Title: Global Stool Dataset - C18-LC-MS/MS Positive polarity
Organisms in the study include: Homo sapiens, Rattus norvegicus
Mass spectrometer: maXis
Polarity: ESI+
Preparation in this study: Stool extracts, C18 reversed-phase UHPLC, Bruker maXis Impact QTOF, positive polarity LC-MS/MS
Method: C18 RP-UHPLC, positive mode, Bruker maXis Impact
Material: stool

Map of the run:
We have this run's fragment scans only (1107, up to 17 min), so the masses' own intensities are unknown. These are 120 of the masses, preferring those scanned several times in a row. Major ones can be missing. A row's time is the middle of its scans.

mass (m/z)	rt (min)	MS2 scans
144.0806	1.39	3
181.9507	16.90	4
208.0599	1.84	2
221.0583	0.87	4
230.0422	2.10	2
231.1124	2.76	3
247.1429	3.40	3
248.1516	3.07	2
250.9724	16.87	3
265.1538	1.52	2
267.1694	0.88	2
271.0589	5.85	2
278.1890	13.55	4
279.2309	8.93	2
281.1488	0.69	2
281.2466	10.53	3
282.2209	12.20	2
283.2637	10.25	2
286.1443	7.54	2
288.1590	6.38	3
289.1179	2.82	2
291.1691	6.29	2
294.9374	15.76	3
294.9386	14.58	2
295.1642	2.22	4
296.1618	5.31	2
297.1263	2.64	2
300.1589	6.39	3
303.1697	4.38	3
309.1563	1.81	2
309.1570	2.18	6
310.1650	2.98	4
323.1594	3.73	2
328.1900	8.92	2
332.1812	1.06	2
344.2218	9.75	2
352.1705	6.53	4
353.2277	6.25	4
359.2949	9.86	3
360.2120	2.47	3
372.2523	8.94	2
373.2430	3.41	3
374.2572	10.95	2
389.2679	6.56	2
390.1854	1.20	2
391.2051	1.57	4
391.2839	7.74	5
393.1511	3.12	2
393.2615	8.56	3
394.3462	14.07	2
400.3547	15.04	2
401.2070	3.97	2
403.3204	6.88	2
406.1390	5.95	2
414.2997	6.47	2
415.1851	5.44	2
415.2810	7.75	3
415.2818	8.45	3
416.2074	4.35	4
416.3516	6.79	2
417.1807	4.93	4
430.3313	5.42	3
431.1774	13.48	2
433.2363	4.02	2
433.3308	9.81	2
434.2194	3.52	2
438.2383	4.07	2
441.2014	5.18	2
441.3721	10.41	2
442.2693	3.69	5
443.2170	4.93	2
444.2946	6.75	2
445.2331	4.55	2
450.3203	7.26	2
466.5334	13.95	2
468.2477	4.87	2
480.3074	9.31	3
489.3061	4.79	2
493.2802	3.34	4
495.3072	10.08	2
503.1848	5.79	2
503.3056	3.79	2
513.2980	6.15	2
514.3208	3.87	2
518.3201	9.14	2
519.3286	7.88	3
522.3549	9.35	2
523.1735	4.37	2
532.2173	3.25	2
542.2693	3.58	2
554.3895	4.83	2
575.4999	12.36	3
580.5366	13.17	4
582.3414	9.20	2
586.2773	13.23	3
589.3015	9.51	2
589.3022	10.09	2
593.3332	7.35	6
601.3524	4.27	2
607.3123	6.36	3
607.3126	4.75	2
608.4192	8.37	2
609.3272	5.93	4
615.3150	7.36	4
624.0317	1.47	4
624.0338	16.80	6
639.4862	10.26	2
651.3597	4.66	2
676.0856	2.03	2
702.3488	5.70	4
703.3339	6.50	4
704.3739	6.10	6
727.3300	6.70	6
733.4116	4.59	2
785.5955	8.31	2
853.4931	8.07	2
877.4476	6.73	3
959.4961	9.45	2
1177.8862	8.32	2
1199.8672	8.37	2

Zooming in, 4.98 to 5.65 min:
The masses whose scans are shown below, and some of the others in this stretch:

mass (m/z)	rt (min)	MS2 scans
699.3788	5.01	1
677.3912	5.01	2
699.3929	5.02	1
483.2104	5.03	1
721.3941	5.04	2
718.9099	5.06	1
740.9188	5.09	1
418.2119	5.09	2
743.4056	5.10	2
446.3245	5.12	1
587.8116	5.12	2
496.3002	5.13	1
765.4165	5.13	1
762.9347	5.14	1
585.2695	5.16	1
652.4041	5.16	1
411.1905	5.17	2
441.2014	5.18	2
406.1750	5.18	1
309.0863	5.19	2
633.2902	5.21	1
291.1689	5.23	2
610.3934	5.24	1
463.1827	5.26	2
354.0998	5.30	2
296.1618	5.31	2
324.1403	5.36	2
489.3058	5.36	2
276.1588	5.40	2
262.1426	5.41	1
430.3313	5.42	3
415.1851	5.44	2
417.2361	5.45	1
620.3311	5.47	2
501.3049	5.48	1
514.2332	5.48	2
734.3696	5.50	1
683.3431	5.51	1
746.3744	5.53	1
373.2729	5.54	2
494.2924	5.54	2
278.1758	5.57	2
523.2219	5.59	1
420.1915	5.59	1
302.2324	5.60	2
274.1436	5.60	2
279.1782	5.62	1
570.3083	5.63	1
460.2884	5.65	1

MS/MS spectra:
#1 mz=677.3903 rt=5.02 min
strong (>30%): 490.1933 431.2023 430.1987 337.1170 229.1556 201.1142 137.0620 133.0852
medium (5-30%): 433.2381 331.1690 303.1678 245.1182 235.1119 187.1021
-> No formula scored well. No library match.

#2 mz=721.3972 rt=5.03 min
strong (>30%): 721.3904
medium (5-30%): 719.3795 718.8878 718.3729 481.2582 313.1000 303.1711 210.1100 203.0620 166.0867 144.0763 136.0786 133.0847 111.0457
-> Tentative composition C43H53N4O6+. A better scan would help confirm this. Estimated probability 0.70.
Peaks:
- 144.0763 C5H10N3O2+
- 166.0867 C9H12NO2+
- 303.1711 C20H21N3+•
- 313.1000 C25H13+
- 721.3904 precursor

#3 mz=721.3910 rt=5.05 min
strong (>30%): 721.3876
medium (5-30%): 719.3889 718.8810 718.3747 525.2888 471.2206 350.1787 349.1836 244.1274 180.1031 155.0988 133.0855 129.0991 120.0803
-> Fragments with one fitting formula: 133.0855 C6H13O3+, 120.0803 C8H10N+. Possible markers: 133.0855 (polyethylene glycol unit), 120.0803 (phenylalanine immonium). No formula scored well. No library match.

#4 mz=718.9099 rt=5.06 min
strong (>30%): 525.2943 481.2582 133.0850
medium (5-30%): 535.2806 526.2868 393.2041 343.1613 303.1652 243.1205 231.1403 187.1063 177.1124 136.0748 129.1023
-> Fragments with one fitting formula: 129.1023 C6H13N2O+. No formula scored well. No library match.

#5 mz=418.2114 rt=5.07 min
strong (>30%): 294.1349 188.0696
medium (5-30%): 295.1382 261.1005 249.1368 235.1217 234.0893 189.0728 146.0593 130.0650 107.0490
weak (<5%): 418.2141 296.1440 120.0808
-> Fragments with one fitting formula: 130.0650 C9H8N+, 107.0490 C7H7O+. No formula scored well. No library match.

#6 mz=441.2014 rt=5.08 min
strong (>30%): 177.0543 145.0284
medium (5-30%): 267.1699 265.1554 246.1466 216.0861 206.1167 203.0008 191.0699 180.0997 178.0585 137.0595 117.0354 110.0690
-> Likely Diferuloyl putrescine, COc1cc(C=CC(=O)NCCCCNC(=O)C=Cc2ccc(O)c(OC)c2)ccc1O or a close isomer (C24H28N2O6, [M+H]+). Estimated probability 0.76. Likely class: Cinnamic acids and derivatives.
Peaks:
- 137.0595 C8H9O2+
- 145.0284 C9H5O2+
- 177.0543 C10H9O3+
- 191.0699 C11H11O3+
- 206.1167 C12H16NO2+
- 216.0861 C9H14NO5+
- 267.1699 C14H23N2O3+ (loss of C10H6O3)
Possible structures for C24H28N2O6 [M+H]+ (probability):
- Diferuloyl putrescine, COc1cc(C=CC(=O)NCCCCNC(=O)C=Cc2ccc(O)c(OC)c2)ccc1O: 0.47
- COc1cc(C=CC(=O)N(CCCCN)C(=O)C=Cc2ccc(O)c(OC)c2)ccc1O: 0.04
- COc1ccc(C=CC(=O)NCCCCNC(=O)C=Cc2ccc(OC)c(O)c2)cc1O: 0.03
- not listed: 0.46

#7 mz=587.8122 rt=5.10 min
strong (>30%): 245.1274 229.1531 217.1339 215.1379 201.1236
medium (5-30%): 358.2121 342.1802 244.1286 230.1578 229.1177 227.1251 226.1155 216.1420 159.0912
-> Fragments with one fitting formula: 159.0912 C10H11N2+. No formula scored well. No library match.

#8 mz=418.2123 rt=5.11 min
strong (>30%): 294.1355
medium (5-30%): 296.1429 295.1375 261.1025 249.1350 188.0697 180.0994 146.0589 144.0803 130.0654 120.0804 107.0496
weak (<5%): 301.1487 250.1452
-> Fragments with one fitting formula: 144.0803 C10H10N+, 130.0654 C9H8N+, 120.0804 C8H10N+. No formula scored well. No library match.

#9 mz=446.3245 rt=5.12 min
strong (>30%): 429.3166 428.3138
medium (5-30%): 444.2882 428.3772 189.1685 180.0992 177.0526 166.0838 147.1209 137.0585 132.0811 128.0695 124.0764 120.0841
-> Tentative composition C27H44NO4+. A better scan would help confirm this. Estimated probability 0.73.
Peaks:
- 128.0695 C6H10NO2+
- 132.0811 C9H10N+
- 137.0585 C8H9O2+
- 428.3138 C27H42NO3+ (loss of H2O)

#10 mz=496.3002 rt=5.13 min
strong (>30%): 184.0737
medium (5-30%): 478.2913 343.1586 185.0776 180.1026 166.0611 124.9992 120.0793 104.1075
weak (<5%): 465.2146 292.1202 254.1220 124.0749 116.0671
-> A weak lead: PC 15:0, C23H46NO8P, [M+H]+. A better scan would help confirm this. Estimated probability 0.50.
Peaks:
- 104.1075 C5H14NO+
- 124.0749 C7H10NO+
- 124.9992 C2H6O4P+
- 166.0611 C9H10O3+•
- 184.0737 C5H15NO4P+
- 478.2913 C23H45NO7P+ (loss of H2O)

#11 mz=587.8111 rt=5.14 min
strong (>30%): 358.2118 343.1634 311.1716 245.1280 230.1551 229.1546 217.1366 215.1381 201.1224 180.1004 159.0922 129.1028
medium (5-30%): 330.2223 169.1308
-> No formula scored well. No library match.

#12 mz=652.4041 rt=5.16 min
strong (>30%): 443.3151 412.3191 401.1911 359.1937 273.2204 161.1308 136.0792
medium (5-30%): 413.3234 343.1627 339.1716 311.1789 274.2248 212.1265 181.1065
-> No formula scored well. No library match.

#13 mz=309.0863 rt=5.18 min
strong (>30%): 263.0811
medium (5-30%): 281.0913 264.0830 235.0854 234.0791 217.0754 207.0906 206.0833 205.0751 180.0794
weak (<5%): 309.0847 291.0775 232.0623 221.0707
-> Likely Flazin, O=C(O)c1cc2c([nH]c3ccccc32)c(-c2ccc(CO)o2)n1 (C17H12N2O4, [M+H]+). Estimated probability 0.81.
Peaks:
- 180.0794 C13H10N+ (loss of C4H3NO4)
- 205.0751 C14H9N2+ (loss of C3H4O4)
- 206.0833 C14H10N2+•
- 207.0906 C14H11N2+ (loss of C3H2O4)
- 217.0754 C15H9N2+ (loss of C2H4O4)
- 235.0854 C15H11N2O+ (loss of C2H2O3)
- 263.0811 C16H11N2O2+ (loss of CH2O2)
- 281.0913 C16H13N2O3+ (loss of CO)
- 309.0847 precursor
Possible structures for C17H12N2O4 [M+H]+ (probability):
- Flazin, O=C(O)c1cc2c([nH]c3ccccc32)c(-c2ccc(CO)o2)n1: 0.81
- not listed: 0.19

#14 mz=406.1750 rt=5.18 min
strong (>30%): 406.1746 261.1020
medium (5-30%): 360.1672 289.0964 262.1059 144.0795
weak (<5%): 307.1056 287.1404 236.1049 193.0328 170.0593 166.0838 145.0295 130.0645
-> C23H24N3O4+; most likely C23H23N3O4 as [M+H]+. No structure assigned. Estimated probability 0.82. Likely class: Carboxylic acids and derivatives.
Peaks:
- 144.0795 C10H10N+
- 170.0593 C11H8NO+
- 261.1020 C17H13N2O+ (loss of C6H11NO3)
- 289.0964 C18H13N2O2+ (loss of C5H11NO2)
- 406.1746 precursor

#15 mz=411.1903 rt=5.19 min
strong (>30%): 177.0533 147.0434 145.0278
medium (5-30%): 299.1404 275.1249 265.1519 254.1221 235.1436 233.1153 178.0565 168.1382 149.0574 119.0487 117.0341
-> Likely COc1cc(C=CC(=O)NCCCCNC(=O)C=Cc2ccc(O)cc2)ccc1O (C23H26N2O5, [M+H]+). Estimated probability 0.74.
Peaks:
- 117.0341 C8H5O+
- 119.0487 C8H7O+
- 145.0278 C9H5O2+
- 147.0434 C9H7O2+ coumaroyl acylium
- 168.1382 C10H18NO+
- 177.0533 C10H9O3+ feruloyl acylium
- 235.1436 C13H19N2O2+ (loss of C10H8O3)
Possible structures for C23H26N2O5 [M+H]+ (probability):
- COc1cc(C=CC(=O)NCCCCNC(=O)C=Cc2ccc(O)cc2)ccc1O: 0.74
- not listed: 0.26

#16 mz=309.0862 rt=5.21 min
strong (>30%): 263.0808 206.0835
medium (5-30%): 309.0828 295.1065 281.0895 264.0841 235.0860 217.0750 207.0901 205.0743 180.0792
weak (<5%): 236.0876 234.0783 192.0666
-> Likely Flazin, O=C(O)c1cc2c([nH]c3ccccc32)c(-c2ccc(CO)o2)n1 (C17H12N2O4, [M+H]+). Estimated probability 0.80. Likely class: Harmala alkaloids.
Peaks:
- 206.0835 C14H10N2+•
- 207.0901 C14H11N2+ (loss of C3H2O4)
- 217.0750 C15H9N2+ (loss of C2H4O4)
- 235.0860 C15H11N2O+ (loss of C2H2O3)
- 263.0808 C16H11N2O2+ (loss of CH2O2)
- 309.0828 precursor
Possible structures for C17H12N2O4 [M+H]+ (probability):
- Flazin, O=C(O)c1cc2c([nH]c3ccccc32)c(-c2ccc(CO)o2)n1: 0.80
- not listed: 0.20

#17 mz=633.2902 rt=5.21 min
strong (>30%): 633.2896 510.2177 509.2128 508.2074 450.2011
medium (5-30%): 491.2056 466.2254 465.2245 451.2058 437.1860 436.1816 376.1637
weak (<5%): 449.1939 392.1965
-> Tentative composition C34H41N4O8+. Estimated probability 0.59.
Peaks:
- 376.1637 C22H22N3O3+
- 392.1965 C23H26N3O3+
- 437.1860 C28H25N2O3+ (loss of C6H16N2O5)
- 449.1939 C27H29O6+ (loss of C7H12N4O2)
- 450.2011 C25H28N3O5+ (loss of C9H13NO3)
- 491.2056 C29H31O7+ (loss of C5H10N4O)
- 508.2074 C27H30N3O7+ (loss of C7H11NO)
- 509.2128 C27H31N3O7+•
- 633.2896 precursor

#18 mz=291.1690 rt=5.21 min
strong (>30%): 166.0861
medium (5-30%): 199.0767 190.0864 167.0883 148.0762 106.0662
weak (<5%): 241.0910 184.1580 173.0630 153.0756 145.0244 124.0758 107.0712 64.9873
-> C16H23N2O3+; most likely C16H22N2O3 as [M+H]+. No structure assigned. A better scan would help confirm this. Estimated probability 0.78.
Peaks:
- 124.0758 C7H10NO+ (loss of C9H13NO2)
- 148.0762 C9H10NO+ (loss of C7H13NO2)
- 166.0861 C9H12NO2+ (loss of C7H11NO)
- 190.0864 C11H12NO2+ (loss of C5H11NO)

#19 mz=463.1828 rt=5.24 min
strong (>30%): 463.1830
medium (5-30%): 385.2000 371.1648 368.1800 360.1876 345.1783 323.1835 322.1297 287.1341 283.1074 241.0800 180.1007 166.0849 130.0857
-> Comes out with scan 6, and together they fit one molecule, C24H28N2O6, as [M+H]+ there and [M+Na]+ here. So this ion is probably C24H28N2NaO6+.

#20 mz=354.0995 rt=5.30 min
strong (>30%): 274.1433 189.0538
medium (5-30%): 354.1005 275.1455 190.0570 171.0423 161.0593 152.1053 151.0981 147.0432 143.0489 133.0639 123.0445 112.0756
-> C16H20NO6S+; most likely C16H19NO6S as [M+H]+. No structure assigned. Estimated probability 0.99.
Peaks:
- 112.0756 C6H10NO+
- 123.0445 C7H7O2+
- 133.0639 C9H9O+
- 143.0489 C10H7O+
- 147.0432 C9H7O2+
- 161.0593 C10H9O2+ (loss of C6H11NO4S)
- 189.0538 C11H9O3+ (loss of C5H11NO3S)
- 274.1433 C16H20NO3+ (loss of SO3)
- 354.1005 precursor
Possible structures for C16H19NO6S [M+H]+ (probability):
- O=C(C=CC=Cc1ccc(O)c(OS(=O)(=O)O)c1)N1CCCCC1 (in silico): 0.08
- O=C(C=CC=Cc1ccc(OS(=O)(=O)O)c(O)c1)N1CCCCC1 (in silico): 0.07
- not listed: 0.85

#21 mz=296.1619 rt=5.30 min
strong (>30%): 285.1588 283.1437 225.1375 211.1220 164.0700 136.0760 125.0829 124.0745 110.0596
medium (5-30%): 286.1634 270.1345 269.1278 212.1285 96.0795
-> Fragments with one fitting formula: 136.0760 C8H10NO+, 110.0596 C6H8NO+. Possible markers: 136.0760 (tyrosine immonium). No formula scored well. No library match.

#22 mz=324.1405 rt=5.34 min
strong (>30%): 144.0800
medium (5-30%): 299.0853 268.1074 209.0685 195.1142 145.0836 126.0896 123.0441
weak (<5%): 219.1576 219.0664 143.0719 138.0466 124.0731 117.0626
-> Fragments with one fitting formula: 144.0800 C10H10N+, 123.0441 C7H7O2+. No formula scored well. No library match.

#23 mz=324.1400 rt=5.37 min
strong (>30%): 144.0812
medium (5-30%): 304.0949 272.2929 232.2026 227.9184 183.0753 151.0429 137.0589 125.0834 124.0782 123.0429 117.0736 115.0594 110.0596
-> Fragments with one fitting formula: 110.0596 C6H8NO+. No formula scored well. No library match.

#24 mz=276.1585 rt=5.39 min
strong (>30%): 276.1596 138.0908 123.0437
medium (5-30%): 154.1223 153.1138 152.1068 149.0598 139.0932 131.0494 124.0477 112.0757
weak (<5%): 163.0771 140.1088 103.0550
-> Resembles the [M+H]+ spectrum of Piperanine (O=C(C=CCCc1ccc2c(c1)OCO2)N1CCCCC1, m/z 288.1594); the precursor differs by -C. (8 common, 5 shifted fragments) Likely C16H21NO3, observed as [M+H]+. Treat the relationship as a lead only.
Peaks:
- 112.0757 C6H10NO+ (loss of C10H12O2)
- 123.0437 C7H7O2+ (loss of C9H15NO)
- 131.0494 C9H7O+ (loss of C7H15NO2)
- 138.0908 C8H12NO+ (loss of C8H10O2)
- 149.0598 C9H9O2+ (loss of C7H13NO)
- 152.1068 C9H14NO+ (loss of C7H8O2)
- 154.1223 C9H16NO+ (loss of C7H6O2)
- 276.1596 precursor

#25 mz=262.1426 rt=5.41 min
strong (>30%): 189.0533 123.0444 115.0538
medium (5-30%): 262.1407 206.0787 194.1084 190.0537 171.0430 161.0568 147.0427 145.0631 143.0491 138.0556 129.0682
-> Tentative composition C15H20NO3+. Estimated probability 0.80.
Peaks:
- 115.0538 C9H7+ (loss of C6H13NO3)
- 123.0444 C7H7O2+ (loss of C8H13NO)
- 143.0491 C10H7O+ (loss of C5H13NO2)
- 147.0427 C9H7O2+ (loss of C6H13NO)
- 189.0533 C11H9O3+ (loss of C4H11N)
- 262.1407 precursor

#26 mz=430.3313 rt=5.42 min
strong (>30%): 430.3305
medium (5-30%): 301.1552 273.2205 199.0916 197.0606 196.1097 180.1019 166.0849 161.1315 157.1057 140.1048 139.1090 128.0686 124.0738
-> Tentative composition C27H44NO3+.

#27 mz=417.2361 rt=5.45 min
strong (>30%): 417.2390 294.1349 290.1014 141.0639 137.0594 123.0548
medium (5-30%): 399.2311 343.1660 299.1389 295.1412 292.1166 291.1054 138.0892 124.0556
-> Fragments with one fitting formula: 123.0548 C6H7N2O+. No formula scored well. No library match.

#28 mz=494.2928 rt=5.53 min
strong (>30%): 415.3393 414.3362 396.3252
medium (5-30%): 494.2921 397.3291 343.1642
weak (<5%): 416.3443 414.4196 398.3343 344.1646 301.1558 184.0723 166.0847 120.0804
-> C27H44NO5S+; most likely C27H43NO5S as [M+H]+. No structure assigned. Estimated probability 0.78.
Peaks:
- 396.3252 C27H42NO+ (loss of H2O4S)
- 414.3362 C27H44NO2+ (loss of SO3)
- 494.2921 precursor

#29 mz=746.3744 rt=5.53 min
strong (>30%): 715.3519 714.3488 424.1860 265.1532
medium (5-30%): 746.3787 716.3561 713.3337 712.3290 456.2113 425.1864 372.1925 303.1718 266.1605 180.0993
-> Formula C39H46F3N9O3 ([M+H]+), rings plus double bonds: 20. No structure assigned.
Peaks:
- 712.3290 C38H41F3N9O2+
- 714.3488 C38H43F3N9O2+ (loss of CH4O)
- 746.3787 precursor

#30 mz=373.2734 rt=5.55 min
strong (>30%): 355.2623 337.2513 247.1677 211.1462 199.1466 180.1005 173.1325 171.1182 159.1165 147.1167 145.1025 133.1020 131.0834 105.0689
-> Ion formula C24H37O3+; adduct and structure open.

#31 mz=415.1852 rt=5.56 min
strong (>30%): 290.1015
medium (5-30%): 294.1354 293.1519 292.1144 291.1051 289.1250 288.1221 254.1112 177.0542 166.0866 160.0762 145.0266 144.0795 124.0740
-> Tentative composition C22H27N2O6+. Estimated probability 0.56.
Peaks:
- 144.0795 C10H10N+
- 166.0866 C9H12NO2+
- 177.0542 C10H9O3+
- 288.1221 C16H18NO4+ (loss of C6H9NO2)
- 290.1015 C15H16NO5+ (loss of C7H11NO)
- 293.1519 C20H21O2+ (loss of C2H6N2O4)
- 294.1354 C18H18N2O2+•

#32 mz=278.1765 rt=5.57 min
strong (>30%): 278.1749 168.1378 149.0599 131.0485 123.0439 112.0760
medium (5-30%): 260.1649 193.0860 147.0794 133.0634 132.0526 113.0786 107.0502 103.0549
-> C16H24NO3+; most likely C16H23NO3 as [M+H]+. No structure assigned. Estimated probability 0.79.
Peaks:
- 112.0760 C6H10NO+ (loss of C10H14O2)
- 123.0439 C7H7O2+ (loss of C9H17NO)
- 131.0485 C9H7O+ (loss of C7H17NO2)
- 133.0634 C9H9O+ (loss of C7H15NO2)
- 147.0794 C10H11O+ (loss of C6H13NO2)
- 149.0599 C9H9O2+ (loss of C7H15NO)
- 168.1378 C10H18NO+ (loss of C6H6O2)
- 193.0860 C11H13O3+ (loss of C5H11N)
- 278.1749 precursor
Possible structures for C16H23NO3 [M+H]+ (probability):
- O=C(CCCCc1ccc(O)c(O)c1)N1CCCCC1: 0.44
- not listed: 0.56

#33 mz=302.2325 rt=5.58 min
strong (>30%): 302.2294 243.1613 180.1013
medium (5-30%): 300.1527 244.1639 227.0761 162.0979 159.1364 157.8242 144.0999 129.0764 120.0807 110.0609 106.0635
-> No formula scored well. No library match.

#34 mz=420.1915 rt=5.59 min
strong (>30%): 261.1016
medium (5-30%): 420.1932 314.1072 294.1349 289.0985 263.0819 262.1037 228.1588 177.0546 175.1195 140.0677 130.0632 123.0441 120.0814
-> C24H26N3O4+; most likely C24H25N3O4 as [M+H]+. No structure assigned. A better scan would help confirm this. Estimated probability 0.85.
Peaks:
- 120.0814 C8H10N+
- 123.0441 C7H7O2+
- 177.0546 C10H9O3+
- 261.1016 C17H13N2O+ (loss of C7H13NO3)
- 294.1349 C18H18N2O2+•
- 420.1932 precursor

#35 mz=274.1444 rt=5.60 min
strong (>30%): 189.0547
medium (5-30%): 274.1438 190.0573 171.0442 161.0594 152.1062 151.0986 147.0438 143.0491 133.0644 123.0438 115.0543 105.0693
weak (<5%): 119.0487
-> Tentatively O=C(C=CC=Cc1ccc(O)c(O)c1)N1CCCCC1 (C16H19NO3, [M+H]+). Estimated probability 0.65.
Peaks:
- 105.0693 C8H9+ (loss of C8H11NO3)
- 115.0543 C9H7+ (loss of C7H13NO3)
- 119.0487 C8H7O+ (loss of C8H13NO2)
- 123.0438 C7H7O2+ (loss of C9H13NO)
- 133.0644 C9H9O+ (loss of C7H11NO2)
- 143.0491 C10H7O+ (loss of C6H13NO2)
- 147.0438 C9H7O2+ (loss of C7H13NO)
- 152.1062 C9H14NO+ (loss of C7H6O2)
- 161.0594 C10H9O2+ (loss of C6H11NO)
- 171.0442 C11H7O2+ (loss of C5H13NO)
- 189.0547 C11H9O3+ (loss of C5H11N)
- 274.1438 precursor
Possible structures for C16H19NO3 [M+H]+ (probability):
- O=C(C=CC=Cc1ccc(O)c(O)c1)N1CCCCC1: 0.65
- O=C(C=CC=Cc1cccc(O)c1O)N1CCCCC1 (in silico): 0.03
- not listed: 0.32

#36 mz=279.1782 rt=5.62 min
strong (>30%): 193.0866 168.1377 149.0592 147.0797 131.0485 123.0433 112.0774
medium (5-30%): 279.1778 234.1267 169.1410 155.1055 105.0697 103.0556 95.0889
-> Fragments with one fitting formula: 168.1377 C10H18NO+, 105.0697 C8H9+. No formula scored well. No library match.

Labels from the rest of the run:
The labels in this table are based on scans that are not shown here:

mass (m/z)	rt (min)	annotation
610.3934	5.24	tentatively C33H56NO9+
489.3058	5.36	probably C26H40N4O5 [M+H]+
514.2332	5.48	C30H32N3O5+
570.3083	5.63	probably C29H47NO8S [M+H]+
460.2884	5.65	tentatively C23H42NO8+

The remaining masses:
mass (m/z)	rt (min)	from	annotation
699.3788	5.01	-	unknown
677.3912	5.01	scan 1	unknown
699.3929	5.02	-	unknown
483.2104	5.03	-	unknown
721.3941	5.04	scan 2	tentatively C43H53N4O6+
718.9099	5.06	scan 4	unknown
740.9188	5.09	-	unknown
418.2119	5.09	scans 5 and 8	unknown
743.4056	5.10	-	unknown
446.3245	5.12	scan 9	tentatively C27H44NO4+
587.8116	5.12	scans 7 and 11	unknown
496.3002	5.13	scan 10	tentatively PC 15:0, C23H46NO8P [M+H]+
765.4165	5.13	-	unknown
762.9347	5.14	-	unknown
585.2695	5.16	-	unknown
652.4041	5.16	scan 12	unknown
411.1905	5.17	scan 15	likely COc1cc(C=CC(=O)NCCCCNC(=O)C=Cc2ccc(O)cc2)ccc1O, C23H26N2O5 [M+H]+
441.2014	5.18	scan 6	likely Diferuloyl putrescine or an isomer, C24H28N2O6 [M+H]+
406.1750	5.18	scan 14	probably C23H23N3O4 [M+H]+
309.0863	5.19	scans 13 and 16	likely Flazin, C17H12N2O4 [M+H]+
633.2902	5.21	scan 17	tentatively C34H41N4O8+
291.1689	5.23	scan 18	probably C16H22N2O3 [M+H]+
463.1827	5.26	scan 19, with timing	probably [M+Na]+ of the molecule that gives 441.2014 (likely Diferuloyl putrescine or an isomer)
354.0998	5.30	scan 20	probably C16H19NO6S [M+H]+
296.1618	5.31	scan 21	unknown
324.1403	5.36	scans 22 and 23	unknown
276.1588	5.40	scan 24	probably C16H21NO3 [M+H]+
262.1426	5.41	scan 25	tentatively C15H20NO3+
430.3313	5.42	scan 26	tentatively C27H44NO3+
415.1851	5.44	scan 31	tentatively C22H27N2O6+
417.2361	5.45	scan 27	unknown
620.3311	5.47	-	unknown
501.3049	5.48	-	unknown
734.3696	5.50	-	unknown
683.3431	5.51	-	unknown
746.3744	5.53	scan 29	probably C39H46F3N9O3 [M+H]+
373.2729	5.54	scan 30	probably C24H37O3+
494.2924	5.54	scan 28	probably C27H43NO5S [M+H]+
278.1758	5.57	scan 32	probably C16H23NO3 [M+H]+
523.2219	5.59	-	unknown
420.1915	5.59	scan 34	probably C24H25N3O4 [M+H]+
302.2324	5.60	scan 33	unknown
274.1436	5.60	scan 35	tentatively O=C(C=CC=Cc1ccc(O)c(O)c1)N1CCCCC1, C16H19NO3 [M+H]+
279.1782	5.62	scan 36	unknown

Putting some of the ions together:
- At 5.18 min, 2 masses probably come from one molecule, likely Diferuloyl putrescine or an isomer (C24H28N2O6): 441.2014 [M+H]+ and 463.1827 [M+Na]+.